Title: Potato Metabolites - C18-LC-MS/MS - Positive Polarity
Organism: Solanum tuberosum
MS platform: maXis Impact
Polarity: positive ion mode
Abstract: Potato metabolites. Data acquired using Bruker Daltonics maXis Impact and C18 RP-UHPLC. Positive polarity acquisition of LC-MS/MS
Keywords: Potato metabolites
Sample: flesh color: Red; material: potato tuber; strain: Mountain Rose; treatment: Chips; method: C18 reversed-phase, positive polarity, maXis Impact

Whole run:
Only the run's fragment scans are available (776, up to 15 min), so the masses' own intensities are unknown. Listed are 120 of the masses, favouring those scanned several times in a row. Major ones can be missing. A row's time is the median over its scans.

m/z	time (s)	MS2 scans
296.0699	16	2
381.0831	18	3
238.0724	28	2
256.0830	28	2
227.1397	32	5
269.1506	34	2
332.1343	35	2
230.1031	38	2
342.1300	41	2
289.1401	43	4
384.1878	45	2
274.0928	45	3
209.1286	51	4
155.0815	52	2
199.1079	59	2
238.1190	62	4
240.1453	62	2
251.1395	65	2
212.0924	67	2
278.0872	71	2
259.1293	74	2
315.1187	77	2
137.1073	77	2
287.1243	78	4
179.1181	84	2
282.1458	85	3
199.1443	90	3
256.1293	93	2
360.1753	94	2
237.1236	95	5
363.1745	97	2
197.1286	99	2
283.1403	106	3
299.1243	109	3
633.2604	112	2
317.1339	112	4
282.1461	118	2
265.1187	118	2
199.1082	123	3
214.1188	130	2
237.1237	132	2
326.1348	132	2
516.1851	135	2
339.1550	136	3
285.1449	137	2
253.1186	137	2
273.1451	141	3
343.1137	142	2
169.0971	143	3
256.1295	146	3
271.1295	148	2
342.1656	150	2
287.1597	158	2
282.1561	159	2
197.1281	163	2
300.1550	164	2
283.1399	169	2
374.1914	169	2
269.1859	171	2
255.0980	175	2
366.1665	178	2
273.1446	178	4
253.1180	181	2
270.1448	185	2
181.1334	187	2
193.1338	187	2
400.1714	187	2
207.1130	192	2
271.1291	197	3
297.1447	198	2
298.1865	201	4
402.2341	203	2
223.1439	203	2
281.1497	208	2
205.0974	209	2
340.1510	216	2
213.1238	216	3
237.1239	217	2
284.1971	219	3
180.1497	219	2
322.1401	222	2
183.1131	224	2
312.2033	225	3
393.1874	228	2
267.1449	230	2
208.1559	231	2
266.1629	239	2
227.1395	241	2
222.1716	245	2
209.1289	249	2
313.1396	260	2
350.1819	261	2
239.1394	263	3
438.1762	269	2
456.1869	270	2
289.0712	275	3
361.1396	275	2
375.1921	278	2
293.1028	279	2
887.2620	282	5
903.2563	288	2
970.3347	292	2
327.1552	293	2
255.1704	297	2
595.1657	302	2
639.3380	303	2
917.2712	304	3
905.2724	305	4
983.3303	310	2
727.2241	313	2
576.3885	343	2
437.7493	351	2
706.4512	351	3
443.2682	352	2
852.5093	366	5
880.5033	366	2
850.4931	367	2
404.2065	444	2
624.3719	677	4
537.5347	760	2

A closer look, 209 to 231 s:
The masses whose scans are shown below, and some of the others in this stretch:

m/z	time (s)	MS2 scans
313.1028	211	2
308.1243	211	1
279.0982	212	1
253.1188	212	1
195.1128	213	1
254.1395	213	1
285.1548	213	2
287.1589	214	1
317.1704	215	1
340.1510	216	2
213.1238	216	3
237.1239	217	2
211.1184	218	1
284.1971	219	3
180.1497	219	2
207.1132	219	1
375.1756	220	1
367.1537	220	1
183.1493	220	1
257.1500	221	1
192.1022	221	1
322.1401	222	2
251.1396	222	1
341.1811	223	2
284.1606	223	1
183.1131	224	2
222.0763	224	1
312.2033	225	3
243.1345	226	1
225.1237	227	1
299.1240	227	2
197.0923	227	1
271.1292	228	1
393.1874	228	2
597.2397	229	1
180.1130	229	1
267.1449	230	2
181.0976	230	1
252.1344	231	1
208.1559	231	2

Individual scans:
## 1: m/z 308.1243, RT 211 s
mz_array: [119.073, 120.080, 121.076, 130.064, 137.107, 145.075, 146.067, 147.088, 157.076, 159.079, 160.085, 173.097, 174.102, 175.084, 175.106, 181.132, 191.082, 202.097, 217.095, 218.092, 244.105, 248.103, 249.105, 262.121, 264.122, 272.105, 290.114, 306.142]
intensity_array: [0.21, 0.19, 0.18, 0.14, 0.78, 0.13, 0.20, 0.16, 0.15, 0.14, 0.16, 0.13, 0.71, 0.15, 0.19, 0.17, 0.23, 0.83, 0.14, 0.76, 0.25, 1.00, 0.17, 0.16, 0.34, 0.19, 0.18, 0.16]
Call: Likely formula C14H17N3O5 ([M+H]+, ion C14H18N3O5+). Estimated probability 0.89.
Assigned peaks:
- 290.114 C14H16N3O4+ (loss of H2O)
- 248.103 C12H14N3O3+ (loss of C2H4O2)
- 244.105 C10H16N2O5+•
- 218.092 C11H12N3O2+ (loss of C3H6O3)
- 202.097 C11H12N3O+ (loss of C3H6O4)
- 191.082 C10H11N2O2+ (loss of C4H7NO3)
- 174.102 C10H12N3+ (loss of C4H6O5)
- 173.097 C12H13O+ (loss of C2H5N3O4)
- 159.079 C9H9N3+•
- 157.076 C10H9N2+ (loss of C4H9NO5)
- 137.107 C8H13N2+ (loss of C6H5NO5)
- 130.064 C9H8N+ (loss of C5H10N2O5)
- 121.076 C7H9N2+ (loss of C7H9NO5)
- 120.080 C8H10N+ (loss of C6H8N2O5)
- 119.073 C8H9N+•

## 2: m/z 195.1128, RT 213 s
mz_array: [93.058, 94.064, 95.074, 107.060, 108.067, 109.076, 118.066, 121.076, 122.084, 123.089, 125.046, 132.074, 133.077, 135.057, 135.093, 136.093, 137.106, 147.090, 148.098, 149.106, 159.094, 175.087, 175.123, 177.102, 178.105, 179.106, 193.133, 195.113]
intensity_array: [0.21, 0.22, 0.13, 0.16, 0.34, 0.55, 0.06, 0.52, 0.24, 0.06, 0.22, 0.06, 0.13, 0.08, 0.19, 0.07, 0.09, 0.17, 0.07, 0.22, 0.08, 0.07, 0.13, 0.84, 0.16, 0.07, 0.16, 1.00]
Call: Ion formula C10H15N2O2+; adduct and structure open. Estimated probability 1.00.
Assigned peaks:
- 195.113 C10H15N2O2+ precursor
- 177.102 C10H13N2O+ (loss of H2O)
- 133.077 C8H9N2+ (loss of C2H6O2)
- 125.046 C6H7NO2+•
- 122.084 C7H10N2+•
- 121.076 C7H9N2+ (loss of C3H6O2)
- 118.066 C8H8N+ (loss of C2H7NO2)
- 109.076 C6H9N2+ (loss of C4H6O2)
- 108.067 C6H8N2+•
- 107.060 C6H7N2+ (loss of C4H8O2)
- 94.064 C6H8N+ (loss of C4H7NO2)
- 93.058 C6H7N+•

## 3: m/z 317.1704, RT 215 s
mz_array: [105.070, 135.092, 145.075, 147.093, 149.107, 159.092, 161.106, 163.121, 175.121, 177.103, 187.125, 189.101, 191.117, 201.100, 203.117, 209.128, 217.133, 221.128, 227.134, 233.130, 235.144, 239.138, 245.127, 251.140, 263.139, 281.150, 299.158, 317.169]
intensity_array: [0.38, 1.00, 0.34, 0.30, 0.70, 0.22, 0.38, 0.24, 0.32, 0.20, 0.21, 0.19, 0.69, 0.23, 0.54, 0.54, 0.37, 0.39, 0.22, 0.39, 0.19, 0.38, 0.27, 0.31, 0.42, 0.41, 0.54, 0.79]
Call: Likely formula C14H24N2O6 ([M+H]+, ion C14H25N2O6+). Estimated probability 0.95.
Assigned peaks:
- 317.169 C14H25N2O6+ precursor
- 299.158 C14H23N2O5+ (loss of H2O)
- 281.150 C14H21N2O4+ (loss of 2 H2O)
- 263.139 C14H19N2O3+ (loss of 3 H2O)
- 251.140 C13H19N2O3+
- 245.127 C14H17N2O2+
- 239.138 C12H19N2O3+ (loss of C2H6O3)
- 235.144 C13H19N2O2+
- 233.130 C13H17N2O2+
- 221.128 C12H17N2O2+
- 217.133 C13H17N2O+
- 209.128 C11H17N2O2+ (loss of C3H8O4)
- 203.117 C12H15N2O+
- 191.117 C11H15N2O+
- 189.101 C11H13N2O+
- 161.106 C10H13N2+
- 159.092 C10H11N2+
- 149.107 C9H13N2+ (loss of C5H12O6)
- 145.075 C9H9N2+
- 105.070 C8H9+

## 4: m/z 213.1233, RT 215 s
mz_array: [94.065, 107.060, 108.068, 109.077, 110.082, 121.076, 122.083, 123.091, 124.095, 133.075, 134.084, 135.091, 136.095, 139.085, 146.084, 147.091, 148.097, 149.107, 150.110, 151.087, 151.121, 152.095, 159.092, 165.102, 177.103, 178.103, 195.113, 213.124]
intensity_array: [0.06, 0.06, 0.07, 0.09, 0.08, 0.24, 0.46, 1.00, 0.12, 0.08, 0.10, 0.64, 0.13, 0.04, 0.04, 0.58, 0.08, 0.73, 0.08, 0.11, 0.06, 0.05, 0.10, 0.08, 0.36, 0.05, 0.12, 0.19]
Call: Likely formula C10H16N2O3 ([M+H]+, ion C10H17N2O3+). Estimated probability 0.99.
Structure candidates for C10H16N2O3 [M+H]+, most likely first:
- 4-(5,6-dimethylpyrazin-2-yl)butane-1,2,3-triol, Cc1ncc(CC(O)C(O)CO)nc1C: 0.13
- Cc1cnc(C)c(CC(O)C(O)CO)n1 (in silico): 0.06
- Cc1cnc(CC(O)C(O)CO)c(C)n1 (in silico): 0.03
- other: 0.78
Assigned peaks:
- 213.124 C10H17N2O3+ precursor
- 195.113 C10H15N2O2+ (loss of H2O)
- 177.103 C10H13N2O+ (loss of 2 H2O)
- 165.102 C9H13N2O+ (loss of CH4O2)
- 159.092 C10H11N2+ (loss of 3 H2O)
- 151.087 C8H11N2O+ (loss of C2H6O2)
- 149.107 C9H13N2+ (loss of CH2O2 + H2O)
- 133.075 C8H9N2+
- 123.091 C7H11N2+ (loss of C3H6O3)
- 122.083 C7H10N2+•
- 121.076 C7H9N2+ (loss of C3H8O3)
- 109.077 C6H9N2+ (loss of C4H8O3)
- 107.060 C6H7N2+ (loss of C4H10O3)
- 94.065 C6H8N+ (loss of C4H9NO3)

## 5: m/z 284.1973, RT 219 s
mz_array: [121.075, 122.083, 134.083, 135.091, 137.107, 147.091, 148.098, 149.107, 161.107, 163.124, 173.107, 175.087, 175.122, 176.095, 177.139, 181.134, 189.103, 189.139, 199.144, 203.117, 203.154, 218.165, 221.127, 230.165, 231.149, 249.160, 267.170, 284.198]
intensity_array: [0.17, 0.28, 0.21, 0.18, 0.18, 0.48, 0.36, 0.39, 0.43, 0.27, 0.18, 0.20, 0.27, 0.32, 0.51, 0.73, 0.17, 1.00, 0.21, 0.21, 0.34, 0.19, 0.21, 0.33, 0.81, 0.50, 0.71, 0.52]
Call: Likely formula C14H25N3O3 ([M+H]+, ion C14H26N3O3+). Estimated probability 0.84.
Assigned peaks:
- 284.198 C14H26N3O3+ precursor
- 267.170 C14H23N2O3+ (loss of NH3)
- 249.160 C14H21N2O2+ (loss of H2O + NH3)
- 231.149 C14H19N2O+ (loss of 2 H2O + NH3)
- 230.165 C14H20N3+ (loss of 3 H2O)
- 221.127 C12H17N2O2+
- 218.165 C13H20N3+
- 203.154 C13H19N2+
- 203.117 C12H15N2O+
- 199.144 C10H19N2O2+ (loss of C4H7NO)
- 189.139 C12H17N2+
- 189.103 C11H13N2O+
- 181.134 C10H17N2O+ (loss of C4H9NO2)
- 177.139 C11H17N2+ (loss of C3H9NO3)
- 175.122 C11H15N2+
- 173.107 C11H13N2+
- 163.124 C10H15N2+ (loss of C4H11NO3)
- 149.107 C9H13N2+ (loss of C5H13NO3)
- 148.098 C9H12N2+•
- 137.107 C8H13N2+ (loss of C6H13NO3)
- 134.083 C8H10N2+•
- 122.083 C7H10N2+•
- 121.075 C7H9N2+ (loss of C7H17NO3)

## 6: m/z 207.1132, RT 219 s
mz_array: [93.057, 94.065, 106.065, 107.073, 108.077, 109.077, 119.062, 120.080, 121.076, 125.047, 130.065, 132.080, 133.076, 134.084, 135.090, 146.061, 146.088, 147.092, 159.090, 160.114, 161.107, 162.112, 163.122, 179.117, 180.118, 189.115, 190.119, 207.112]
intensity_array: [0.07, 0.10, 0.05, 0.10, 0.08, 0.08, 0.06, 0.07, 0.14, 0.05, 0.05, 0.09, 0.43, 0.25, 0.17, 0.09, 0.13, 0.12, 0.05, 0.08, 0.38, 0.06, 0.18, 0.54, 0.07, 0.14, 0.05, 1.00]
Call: Likely formula C11H14N2O2 ([M+H]+, ion C11H15N2O2+). Estimated probability 0.98.
Assigned peaks:
- 207.112 C11H15N2O2+ precursor
- 179.117 C10H15N2O+ (loss of CO)
- 163.122 C10H15N2+ (loss of CO2)
- 161.107 C10H13N2+ (loss of CH2O2)
- 134.084 C8H10N2+•
- 133.076 C8H9N2+ (loss of C3H6O2)
- 132.080 C9H10N+ (loss of C2H5NO2)
- 130.065 C9H8N+ (loss of C2H7NO2)
- 125.047 C6H7NO2+•
- 121.076 C7H9N2+ (loss of C4H6O2)
- 120.080 C8H10N+ (loss of C3H5NO2)
- 109.077 C6H9N2+ (loss of C5H6O2)
- 107.073 C7H9N+•
- 106.065 C7H8N+ (loss of C4H7NO2)
- 94.065 C6H8N+ (loss of C5H7NO2)
- 93.057 C6H7N+•

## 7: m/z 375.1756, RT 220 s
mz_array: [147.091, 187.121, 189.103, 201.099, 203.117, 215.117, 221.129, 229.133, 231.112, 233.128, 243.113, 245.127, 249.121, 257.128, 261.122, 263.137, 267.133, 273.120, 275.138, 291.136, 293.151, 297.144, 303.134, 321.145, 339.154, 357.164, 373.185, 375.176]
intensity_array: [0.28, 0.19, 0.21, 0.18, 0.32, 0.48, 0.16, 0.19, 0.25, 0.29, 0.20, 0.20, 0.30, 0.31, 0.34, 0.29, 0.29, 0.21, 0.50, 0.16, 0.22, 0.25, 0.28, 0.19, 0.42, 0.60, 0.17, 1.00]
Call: Likely formula C16H26N2O8 ([M+H]+, ion C16H27N2O8+). Estimated probability 0.96.
Assigned peaks:
- 375.176 C16H27N2O8+ precursor
- 357.164 C16H25N2O7+ (loss of H2O)
- 339.154 C16H23N2O6+ (loss of 2 H2O)
- 321.145 C16H21N2O5+ (loss of 3 H2O)
- 303.134 C16H19N2O4+
- 297.144 C14H21N2O5+ (loss of C2H6O3)
- 293.151 C15H21N2O4+
- 275.138 C15H19N2O3+
- 273.120 C12H19NO6+•
- 267.133 C13H19N2O4+ (loss of C3H8O4)
- 263.137 C14H19N2O3+
- 261.122 C14H17N2O3+
- 257.128 C15H17N2O2+
- 245.127 C14H17N2O2+
- 243.113 C14H15N2O2+
- 233.128 C13H17N2O2+
- 231.112 C13H15N2O2+
- 229.133 C14H17N2O+
- 221.129 C12H17N2O2+ (loss of C4H10O6)
- 215.117 C13H15N2O+
- 203.117 C12H15N2O+
- 189.103 C11H13N2O+

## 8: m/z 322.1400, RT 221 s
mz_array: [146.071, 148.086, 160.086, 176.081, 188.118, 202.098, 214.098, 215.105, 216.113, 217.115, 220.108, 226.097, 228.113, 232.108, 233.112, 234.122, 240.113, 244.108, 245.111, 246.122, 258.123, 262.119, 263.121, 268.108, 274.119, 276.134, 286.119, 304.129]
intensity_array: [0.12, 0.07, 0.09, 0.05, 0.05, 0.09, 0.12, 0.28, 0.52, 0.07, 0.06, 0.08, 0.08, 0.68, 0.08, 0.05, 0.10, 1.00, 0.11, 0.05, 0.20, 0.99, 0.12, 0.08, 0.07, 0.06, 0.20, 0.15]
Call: Likely formula C15H19N3O5 ([M+H]+, ion C15H20N3O5+). Estimated probability 0.98.
Assigned peaks:
- 304.129 C15H18N3O4+ (loss of H2O)
- 286.119 C15H16N3O3+ (loss of 2 H2O)
- 276.134 C14H18N3O3+ (loss of CH2O2)
- 274.119 C14H16N3O3+ (loss of CH4O2)
- 268.108 C15H14N3O2+ (loss of 3 H2O)
- 262.119 C13H16N3O3+ (loss of C2H4O2)
- 258.123 C14H16N3O2+ (loss of CH2O2 + H2O)
- 244.108 C13H14N3O2+ (loss of C2H6O3)
- 240.113 C14H14N3O+
- 234.122 C12H16N3O2+ (loss of C3H4O3)
- 232.108 C12H14N3O2+ (loss of C3H6O3)
- 228.113 C13H14N3O+ (loss of C2H6O4)
- 226.097 C13H12N3O+
- 220.108 C11H14N3O2+ (loss of C4H6O3)
- 216.113 C12H14N3O+ (loss of C3H6O4)
- 214.098 C12H12N3O+ (loss of C3H8O4)
- 202.098 C11H12N3O+ (loss of C4H8O4)
- 188.118 C11H14N3+ (loss of C4H6O5)
- 176.081 C9H10N3O+ (loss of C6H10O4)
- 160.086 C9H10N3+ (loss of C6H10O5)
- 148.086 C8H10N3+ (loss of C7H10O5)
- 146.071 C8H8N3+ (loss of C7H12O5)

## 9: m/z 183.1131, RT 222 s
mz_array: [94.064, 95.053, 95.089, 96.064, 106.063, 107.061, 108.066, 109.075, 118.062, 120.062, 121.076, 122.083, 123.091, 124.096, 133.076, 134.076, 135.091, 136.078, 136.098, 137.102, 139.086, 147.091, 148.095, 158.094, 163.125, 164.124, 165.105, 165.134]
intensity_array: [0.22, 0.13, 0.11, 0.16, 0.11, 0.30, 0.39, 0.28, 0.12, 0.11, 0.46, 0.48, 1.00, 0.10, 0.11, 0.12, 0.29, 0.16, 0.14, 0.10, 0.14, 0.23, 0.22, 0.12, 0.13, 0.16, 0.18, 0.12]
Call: Likely formula C9H14N2O2 ([M+H]+, ion C9H15N2O2+). Estimated probability 0.98.
Assigned peaks:
- 139.086 C7H11N2O+ (loss of C2H4O)
- 136.098 C8H12N2+•
- 133.076 C8H9N2+
- 123.091 C7H11N2+ (loss of C2H4O2)
- 122.083 C7H10N2+•
- 121.076 C7H9N2+ (loss of C2H6O2)
- 109.075 C6H9N2+ (loss of C3H6O2)
- 107.061 C6H7N2+ (loss of C3H8O2)
- 94.064 C6H8N+ (loss of C3H7NO2)

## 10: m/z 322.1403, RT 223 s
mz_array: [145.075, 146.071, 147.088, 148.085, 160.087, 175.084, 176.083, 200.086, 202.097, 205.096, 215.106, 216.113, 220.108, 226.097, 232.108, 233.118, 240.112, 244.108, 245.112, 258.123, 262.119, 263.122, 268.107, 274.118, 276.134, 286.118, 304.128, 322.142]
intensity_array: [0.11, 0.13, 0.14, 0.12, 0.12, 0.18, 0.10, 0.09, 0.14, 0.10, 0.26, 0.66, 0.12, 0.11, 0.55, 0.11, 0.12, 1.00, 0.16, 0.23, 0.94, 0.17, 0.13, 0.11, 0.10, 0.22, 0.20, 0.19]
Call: Likely formula C15H19N3O5 ([M+H]+, ion C15H20N3O5+). Estimated probability 0.97.
Assigned peaks:
- 322.142 C15H20N3O5+ precursor
- 304.128 C15H18N3O4+ (loss of H2O)
- 286.118 C15H16N3O3+ (loss of 2 H2O)
- 276.134 C14H18N3O3+ (loss of CH2O2)
- 274.118 C14H16N3O3+ (loss of CH4O2)
- 268.107 C15H14N3O2+ (loss of 3 H2O)
- 262.119 C13H16N3O3+ (loss of C2H4O2)
- 258.123 C14H16N3O2+ (loss of CH2O2 + H2O)
- 244.108 C13H14N3O2+ (loss of C2H6O3)
- 240.112 C14H14N3O+
- 233.118 C14H17O3+ (loss of CH3N3O2)
- 232.108 C12H14N3O2+ (loss of C3H6O3)
- 226.097 C13H12N3O+
- 220.108 C11H14N3O2+ (loss of C4H6O3)
- 216.113 C12H14N3O+ (loss of C3H6O4)
- 215.106 C14H15O2+ (loss of CH5N3O3)
- 205.096 C11H13N2O2+ (loss of C4H7NO3)
- 202.097 C11H12N3O+ (loss of C4H8O4)
- 160.087 C9H10N3+ (loss of C6H10O5)
- 146.071 C8H8N3+ (loss of C7H12O5)
- 145.075 C9H9N2+ (loss of C6H11NO5)

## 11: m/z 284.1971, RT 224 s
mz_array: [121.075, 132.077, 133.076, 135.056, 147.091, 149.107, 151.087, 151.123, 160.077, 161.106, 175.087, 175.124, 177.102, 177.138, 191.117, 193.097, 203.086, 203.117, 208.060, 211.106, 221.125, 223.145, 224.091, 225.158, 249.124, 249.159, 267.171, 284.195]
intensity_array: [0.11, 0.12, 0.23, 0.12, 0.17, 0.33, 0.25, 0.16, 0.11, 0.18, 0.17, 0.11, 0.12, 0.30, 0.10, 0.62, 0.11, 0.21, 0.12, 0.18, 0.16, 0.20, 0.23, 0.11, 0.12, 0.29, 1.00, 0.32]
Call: Ion formula probably C14H26N3O3+. Estimated probability 0.66.
Assigned peaks:
- 284.195 C14H26N3O3+ precursor
- 267.171 C14H23N2O3+ (loss of NH3)
- 249.159 C14H21N2O2+ (loss of H2O + NH3)
- 223.145 C12H19N2O2+ (loss of C2H7NO)
- 211.106 C10H15N2O3+ (loss of C4H11N)
- 203.117 C12H15N2O+
- 191.117 C11H15N2O+
- 177.138 C11H17N2+ (loss of C3H9NO3)
- 175.124 C11H15N2+
- 151.123 C9H15N2+ (loss of C5H11NO3)
- 151.087 C8H11N2O+ (loss of C6H15NO2)
- 149.107 C9H13N2+ (loss of C5H13NO3)
- 135.056 C7H7N2O+
- 133.076 C8H9N2+
- 132.077 C4H10N3O2+ (loss of C10H16O)
- 121.075 C7H9N2+ (loss of C7H17NO3)

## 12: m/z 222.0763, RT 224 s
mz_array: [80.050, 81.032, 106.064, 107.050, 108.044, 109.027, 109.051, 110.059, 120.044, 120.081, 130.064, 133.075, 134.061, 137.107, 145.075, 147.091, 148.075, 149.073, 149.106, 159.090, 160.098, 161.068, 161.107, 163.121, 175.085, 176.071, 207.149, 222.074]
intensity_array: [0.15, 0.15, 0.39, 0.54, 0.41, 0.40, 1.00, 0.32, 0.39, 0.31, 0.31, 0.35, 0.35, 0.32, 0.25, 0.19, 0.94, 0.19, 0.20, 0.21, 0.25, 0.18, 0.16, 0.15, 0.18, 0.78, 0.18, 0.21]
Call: Ion formula C11H12NO4+; adduct and structure open. Estimated probability 1.00.
Assigned peaks:
- 222.074 C11H12NO4+ precursor
- 176.071 C10H10NO2+ (loss of CH2O2)
- 148.075 C9H10NO+ (loss of C2H2O3)
- 134.061 C8H8NO+ (loss of C3H4O3)
- 130.064 C9H8N+ (loss of C2H4O4)
- 120.081 C8H10N+ (loss of C3H2O4)
- 120.044 C7H6NO+ (loss of C4H6O3)
- 110.059 C6H8NO+ (loss of C5H4O3)
- 109.051 C6H7NO+•
- 108.044 C6H6NO+ (loss of C5H6O3)
- 107.050 C7H7O+ (loss of C4H5NO3)
- 106.064 C7H8N+ (loss of C4H4O4)
- 80.050 C5H6N+ (loss of C6H6O4)

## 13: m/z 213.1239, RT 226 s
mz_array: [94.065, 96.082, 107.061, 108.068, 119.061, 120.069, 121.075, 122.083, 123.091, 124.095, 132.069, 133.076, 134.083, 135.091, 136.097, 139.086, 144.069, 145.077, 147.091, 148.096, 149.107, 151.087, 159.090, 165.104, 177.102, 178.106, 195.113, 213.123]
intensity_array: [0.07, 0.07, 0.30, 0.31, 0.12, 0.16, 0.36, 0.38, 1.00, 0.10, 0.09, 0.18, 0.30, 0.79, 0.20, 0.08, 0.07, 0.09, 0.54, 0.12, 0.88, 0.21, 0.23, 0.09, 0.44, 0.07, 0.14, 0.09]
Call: Likely formula C10H16N2O3 ([M+H]+, ion C10H17N2O3+). Estimated probability 0.97.
Structure candidates for C10H16N2O3 [M+H]+, most likely first:
- 4-(5,6-dimethylpyrazin-2-yl)butane-1,2,3-triol, Cc1ncc(CC(O)C(O)CO)nc1C: 0.13
- Cc1cnc(C)c(CC(O)C(O)CO)n1 (in silico): 0.06
- Cc1cnc(CC(O)C(O)CO)c(C)n1 (in silico): 0.03
- other: 0.78
Assigned peaks:
- 213.123 C10H17N2O3+ precursor
- 195.113 C10H15N2O2+ (loss of H2O)
- 177.102 C10H13N2O+ (loss of 2 H2O)
- 151.087 C8H11N2O+ (loss of C2H6O2)
- 149.107 C9H13N2+ (loss of CH2O2 + H2O)
- 145.077 C9H9N2+
- 139.086 C7H11N2O+ (loss of C3H6O2)
- 134.083 C8H10N2+•
- 133.076 C8H9N2+
- 123.091 C7H11N2+ (loss of C3H6O3)
- 122.083 C7H10N2+•
- 121.075 C7H9N2+ (loss of C3H8O3)
- 120.069 C7H8N2+•
- 119.061 C7H7N2+
- 108.068 C6H8N2+•
- 107.061 C6H7N2+ (loss of C4H10O3)
- 96.082 C6H10N+ (loss of C4H7NO3)
- 94.065 C6H8N+ (loss of C4H9NO3)

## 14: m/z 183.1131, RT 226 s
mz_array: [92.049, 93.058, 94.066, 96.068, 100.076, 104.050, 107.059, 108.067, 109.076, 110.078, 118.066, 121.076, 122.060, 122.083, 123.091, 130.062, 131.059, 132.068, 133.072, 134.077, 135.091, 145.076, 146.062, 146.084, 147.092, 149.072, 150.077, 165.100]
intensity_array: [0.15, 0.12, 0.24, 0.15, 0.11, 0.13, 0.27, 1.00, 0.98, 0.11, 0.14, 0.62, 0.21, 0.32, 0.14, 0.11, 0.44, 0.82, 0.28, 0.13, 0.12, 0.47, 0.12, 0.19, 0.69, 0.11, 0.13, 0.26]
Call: Likely formula C9H14N2O2 ([M+H]+, ion C9H15N2O2+). Estimated probability 0.95.
Assigned peaks:
- 149.072 C8H9N2O+
- 146.084 C9H10N2+•
- 132.068 C8H8N2+•
- 131.059 C8H7N2+
- 123.091 C7H11N2+ (loss of C2H4O2)
- 122.083 C7H10N2+•
- 122.060 C7H8NO+ (loss of C2H7NO)
- 121.076 C7H9N2+ (loss of C2H6O2)
- 118.066 C8H8N+
- 109.076 C6H9N2+ (loss of C3H6O2)
- 108.067 C6H8N2+•
- 107.059 C6H7N2+ (loss of C3H8O2)
- 104.050 C7H6N+
- 100.076 C5H10NO+ (loss of C4H5NO)
- 94.066 C6H8N+ (loss of C3H7NO2)
- 93.058 C6H7N+•
- 92.049 C6H6N+ (loss of C3H9NO2)

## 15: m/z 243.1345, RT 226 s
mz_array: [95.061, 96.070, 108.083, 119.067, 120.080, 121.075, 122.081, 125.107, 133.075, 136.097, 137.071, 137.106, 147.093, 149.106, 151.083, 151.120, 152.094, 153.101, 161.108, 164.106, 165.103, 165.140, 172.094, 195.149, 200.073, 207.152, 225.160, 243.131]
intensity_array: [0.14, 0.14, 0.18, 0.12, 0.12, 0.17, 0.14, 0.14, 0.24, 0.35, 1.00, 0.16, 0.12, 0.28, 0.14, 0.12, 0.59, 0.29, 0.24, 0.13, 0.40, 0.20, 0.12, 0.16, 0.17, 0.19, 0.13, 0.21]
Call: Ion formula C11H19N2O4+; adduct and structure open. Another ion of the same compound would help confirm this. Estimated probability 0.90.
Assigned peaks:
- 243.131 C11H19N2O4+ precursor
- 165.140 C10H17N2+ (loss of CH2O4)
- 165.103 C9H13N2O+ (loss of C2H6O3)
- 164.106 C10H14NO+ (loss of CH5NO3)
- 161.108 C10H13N2+
- 153.101 C8H13N2O+ (loss of C3H6O3)
- 152.094 C8H12N2O+•
- 149.106 C9H13N2+ (loss of C2H6O4)
- 137.071 C7H9N2O+ (loss of C4H10O3)
- 136.097 C5H14NO3+ (loss of C6H5NO)
- 125.107 C7H13N2+ (loss of C4H6O4)
- 122.081 C4H12NO3+ (loss of C7H7NO)
- 121.075 C7H9N2+ (loss of C4H10O4)
- 120.080 C8H10N+ (loss of C3H9NO4)
- 95.061 C5H7N2+ (loss of C6H12O4)

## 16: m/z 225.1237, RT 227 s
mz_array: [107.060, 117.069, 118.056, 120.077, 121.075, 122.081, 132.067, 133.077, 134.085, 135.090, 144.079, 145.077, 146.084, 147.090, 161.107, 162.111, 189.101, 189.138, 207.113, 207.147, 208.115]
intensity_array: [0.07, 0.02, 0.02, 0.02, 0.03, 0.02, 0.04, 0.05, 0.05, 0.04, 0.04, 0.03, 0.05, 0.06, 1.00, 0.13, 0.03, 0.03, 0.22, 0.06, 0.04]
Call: Likely formula C11H16N2O3 ([M+H]+, ion C11H17N2O3+). Estimated probability 0.96.
Assigned peaks:
- 207.113 C11H15N2O2+ (loss of H2O)
- 161.107 C10H13N2+ (loss of CH2O2 + H2O)
- 133.077 C8H9N2+ (loss of C3H8O3)
- 107.060 C6H7N2+ (loss of C5H10O3)

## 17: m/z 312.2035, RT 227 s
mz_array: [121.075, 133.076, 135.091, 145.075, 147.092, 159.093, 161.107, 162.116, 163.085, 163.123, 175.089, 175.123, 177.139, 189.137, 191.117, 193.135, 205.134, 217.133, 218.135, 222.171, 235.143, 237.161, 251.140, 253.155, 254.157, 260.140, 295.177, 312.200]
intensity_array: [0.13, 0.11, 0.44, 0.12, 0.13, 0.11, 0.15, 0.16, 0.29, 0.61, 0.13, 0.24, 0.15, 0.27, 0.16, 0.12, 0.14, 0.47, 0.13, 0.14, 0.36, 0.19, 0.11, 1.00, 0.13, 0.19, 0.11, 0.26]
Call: Losses from the precursor: NH3 to 295.177. Tentative formulas, best first: C14H26N5O3+, score 0.84. The first would be C14H25N5O3 as [M+H]+. Under C14H26N5O3+: fragment formulas: 295.177 C14H23N4O3+, 253.155 C13H21N2O3+, 251.140 C13H19N2O3+, 237.161 C13H21N2O2+, 235.143 C13H19N2O2+, 222.171 C11H20N5+, 217.133 C13H17N2O+, 205.134 C12H17N2O+, 193.135 C11H17N2O+, 191.117 C11H15N2O+, 177.139 C11H17N2+, 175.123 C11H15N2+, 163.123 C10H15N2+, 161.107 C10H13N2+, 145.075 C9H9N2+, 133.076 C8H9N2+, 121.075 C7H9N2+.

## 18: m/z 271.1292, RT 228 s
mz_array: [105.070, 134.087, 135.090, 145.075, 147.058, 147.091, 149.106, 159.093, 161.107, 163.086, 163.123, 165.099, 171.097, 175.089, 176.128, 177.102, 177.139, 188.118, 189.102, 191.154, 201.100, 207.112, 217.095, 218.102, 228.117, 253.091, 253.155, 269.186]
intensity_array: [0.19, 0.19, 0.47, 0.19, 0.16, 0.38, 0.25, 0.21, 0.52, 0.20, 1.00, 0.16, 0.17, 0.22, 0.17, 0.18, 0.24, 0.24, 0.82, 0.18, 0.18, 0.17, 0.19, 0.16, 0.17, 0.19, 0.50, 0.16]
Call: Likely formula C12H18N2O5 ([M+H]+, ion C12H19N2O5+). This scan alone may not settle the call. Estimated probability 0.91.
Assigned peaks:
- 218.102 C9H16NO5+ (loss of C3H3N)
- 207.112 C11H15N2O2+ (loss of CH2O2 + H2O)
- 189.102 C11H13N2O+
- 177.102 C10H13N2O+ (loss of C2H6O4)
- 163.123 C10H15N2+ (loss of C2H4O5)
- 163.086 C9H11N2O+ (loss of C3H8O4)
- 161.107 C10H13N2+ (loss of C2H6O5)
- 159.093 C10H11N2+
- 145.075 C9H9N2+
- 105.070 C8H9+ (loss of C4H10N2O5)

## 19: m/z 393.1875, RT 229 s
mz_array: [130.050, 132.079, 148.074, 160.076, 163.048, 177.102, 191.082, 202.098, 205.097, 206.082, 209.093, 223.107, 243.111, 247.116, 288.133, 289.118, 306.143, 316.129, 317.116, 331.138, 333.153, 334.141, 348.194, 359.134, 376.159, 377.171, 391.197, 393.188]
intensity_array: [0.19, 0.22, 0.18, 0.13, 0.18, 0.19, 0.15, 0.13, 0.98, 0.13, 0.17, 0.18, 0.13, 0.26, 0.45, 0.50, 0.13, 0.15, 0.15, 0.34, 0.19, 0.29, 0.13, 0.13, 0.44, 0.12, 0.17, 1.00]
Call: Losses from the precursor: NH3 to 376.159. Fragments with one fitting formula: 130.050 C5H8NO3+.

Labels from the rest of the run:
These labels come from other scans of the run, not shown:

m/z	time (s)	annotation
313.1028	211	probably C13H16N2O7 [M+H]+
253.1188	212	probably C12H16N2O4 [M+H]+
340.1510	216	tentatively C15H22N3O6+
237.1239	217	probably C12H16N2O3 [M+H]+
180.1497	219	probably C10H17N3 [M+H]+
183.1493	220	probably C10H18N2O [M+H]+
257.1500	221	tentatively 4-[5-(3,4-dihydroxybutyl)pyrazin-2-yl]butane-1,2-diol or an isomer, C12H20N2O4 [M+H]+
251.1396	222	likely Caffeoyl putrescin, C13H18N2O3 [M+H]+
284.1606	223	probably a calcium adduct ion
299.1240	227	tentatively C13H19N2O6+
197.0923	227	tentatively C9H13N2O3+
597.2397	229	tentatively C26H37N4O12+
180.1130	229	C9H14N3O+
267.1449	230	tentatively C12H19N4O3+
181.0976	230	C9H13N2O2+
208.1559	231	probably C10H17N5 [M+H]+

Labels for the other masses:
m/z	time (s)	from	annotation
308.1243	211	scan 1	probably C14H17N3O5 [M+H]+
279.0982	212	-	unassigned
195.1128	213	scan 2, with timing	probably [M+H-H2O]+ of the molecule that gives 213.1238 (C10H16N2O3)
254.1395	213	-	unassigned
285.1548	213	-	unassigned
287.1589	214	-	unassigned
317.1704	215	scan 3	probably C14H24N2O6 [M+H]+
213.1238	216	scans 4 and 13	probably C10H16N2O3 [M+H]+
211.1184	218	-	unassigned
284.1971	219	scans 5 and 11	probably C14H25N3O3 [M+H]+
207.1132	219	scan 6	probably C11H14N2O2 [M+H]+
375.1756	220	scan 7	probably C16H26N2O8 [M+H]+
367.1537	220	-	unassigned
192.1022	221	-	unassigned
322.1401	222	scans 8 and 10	probably C15H19N3O5 [M+H]+
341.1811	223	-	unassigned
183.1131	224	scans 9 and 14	probably C9H14N2O2 [M+H]+
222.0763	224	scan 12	C11H12NO4+
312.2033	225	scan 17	unassigned
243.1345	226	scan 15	probably C11H19N2O4+
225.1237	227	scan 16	probably C11H16N2O3 [M+H]+
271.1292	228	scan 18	probably C12H18N2O5 [M+H]+
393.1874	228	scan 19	unassigned
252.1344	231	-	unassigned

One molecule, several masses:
- At 216 s, 2 masses probably come from one molecule, C10H16N2O3: 213.1238 [M+H]+ and 195.1128 [M+H-H2O]+.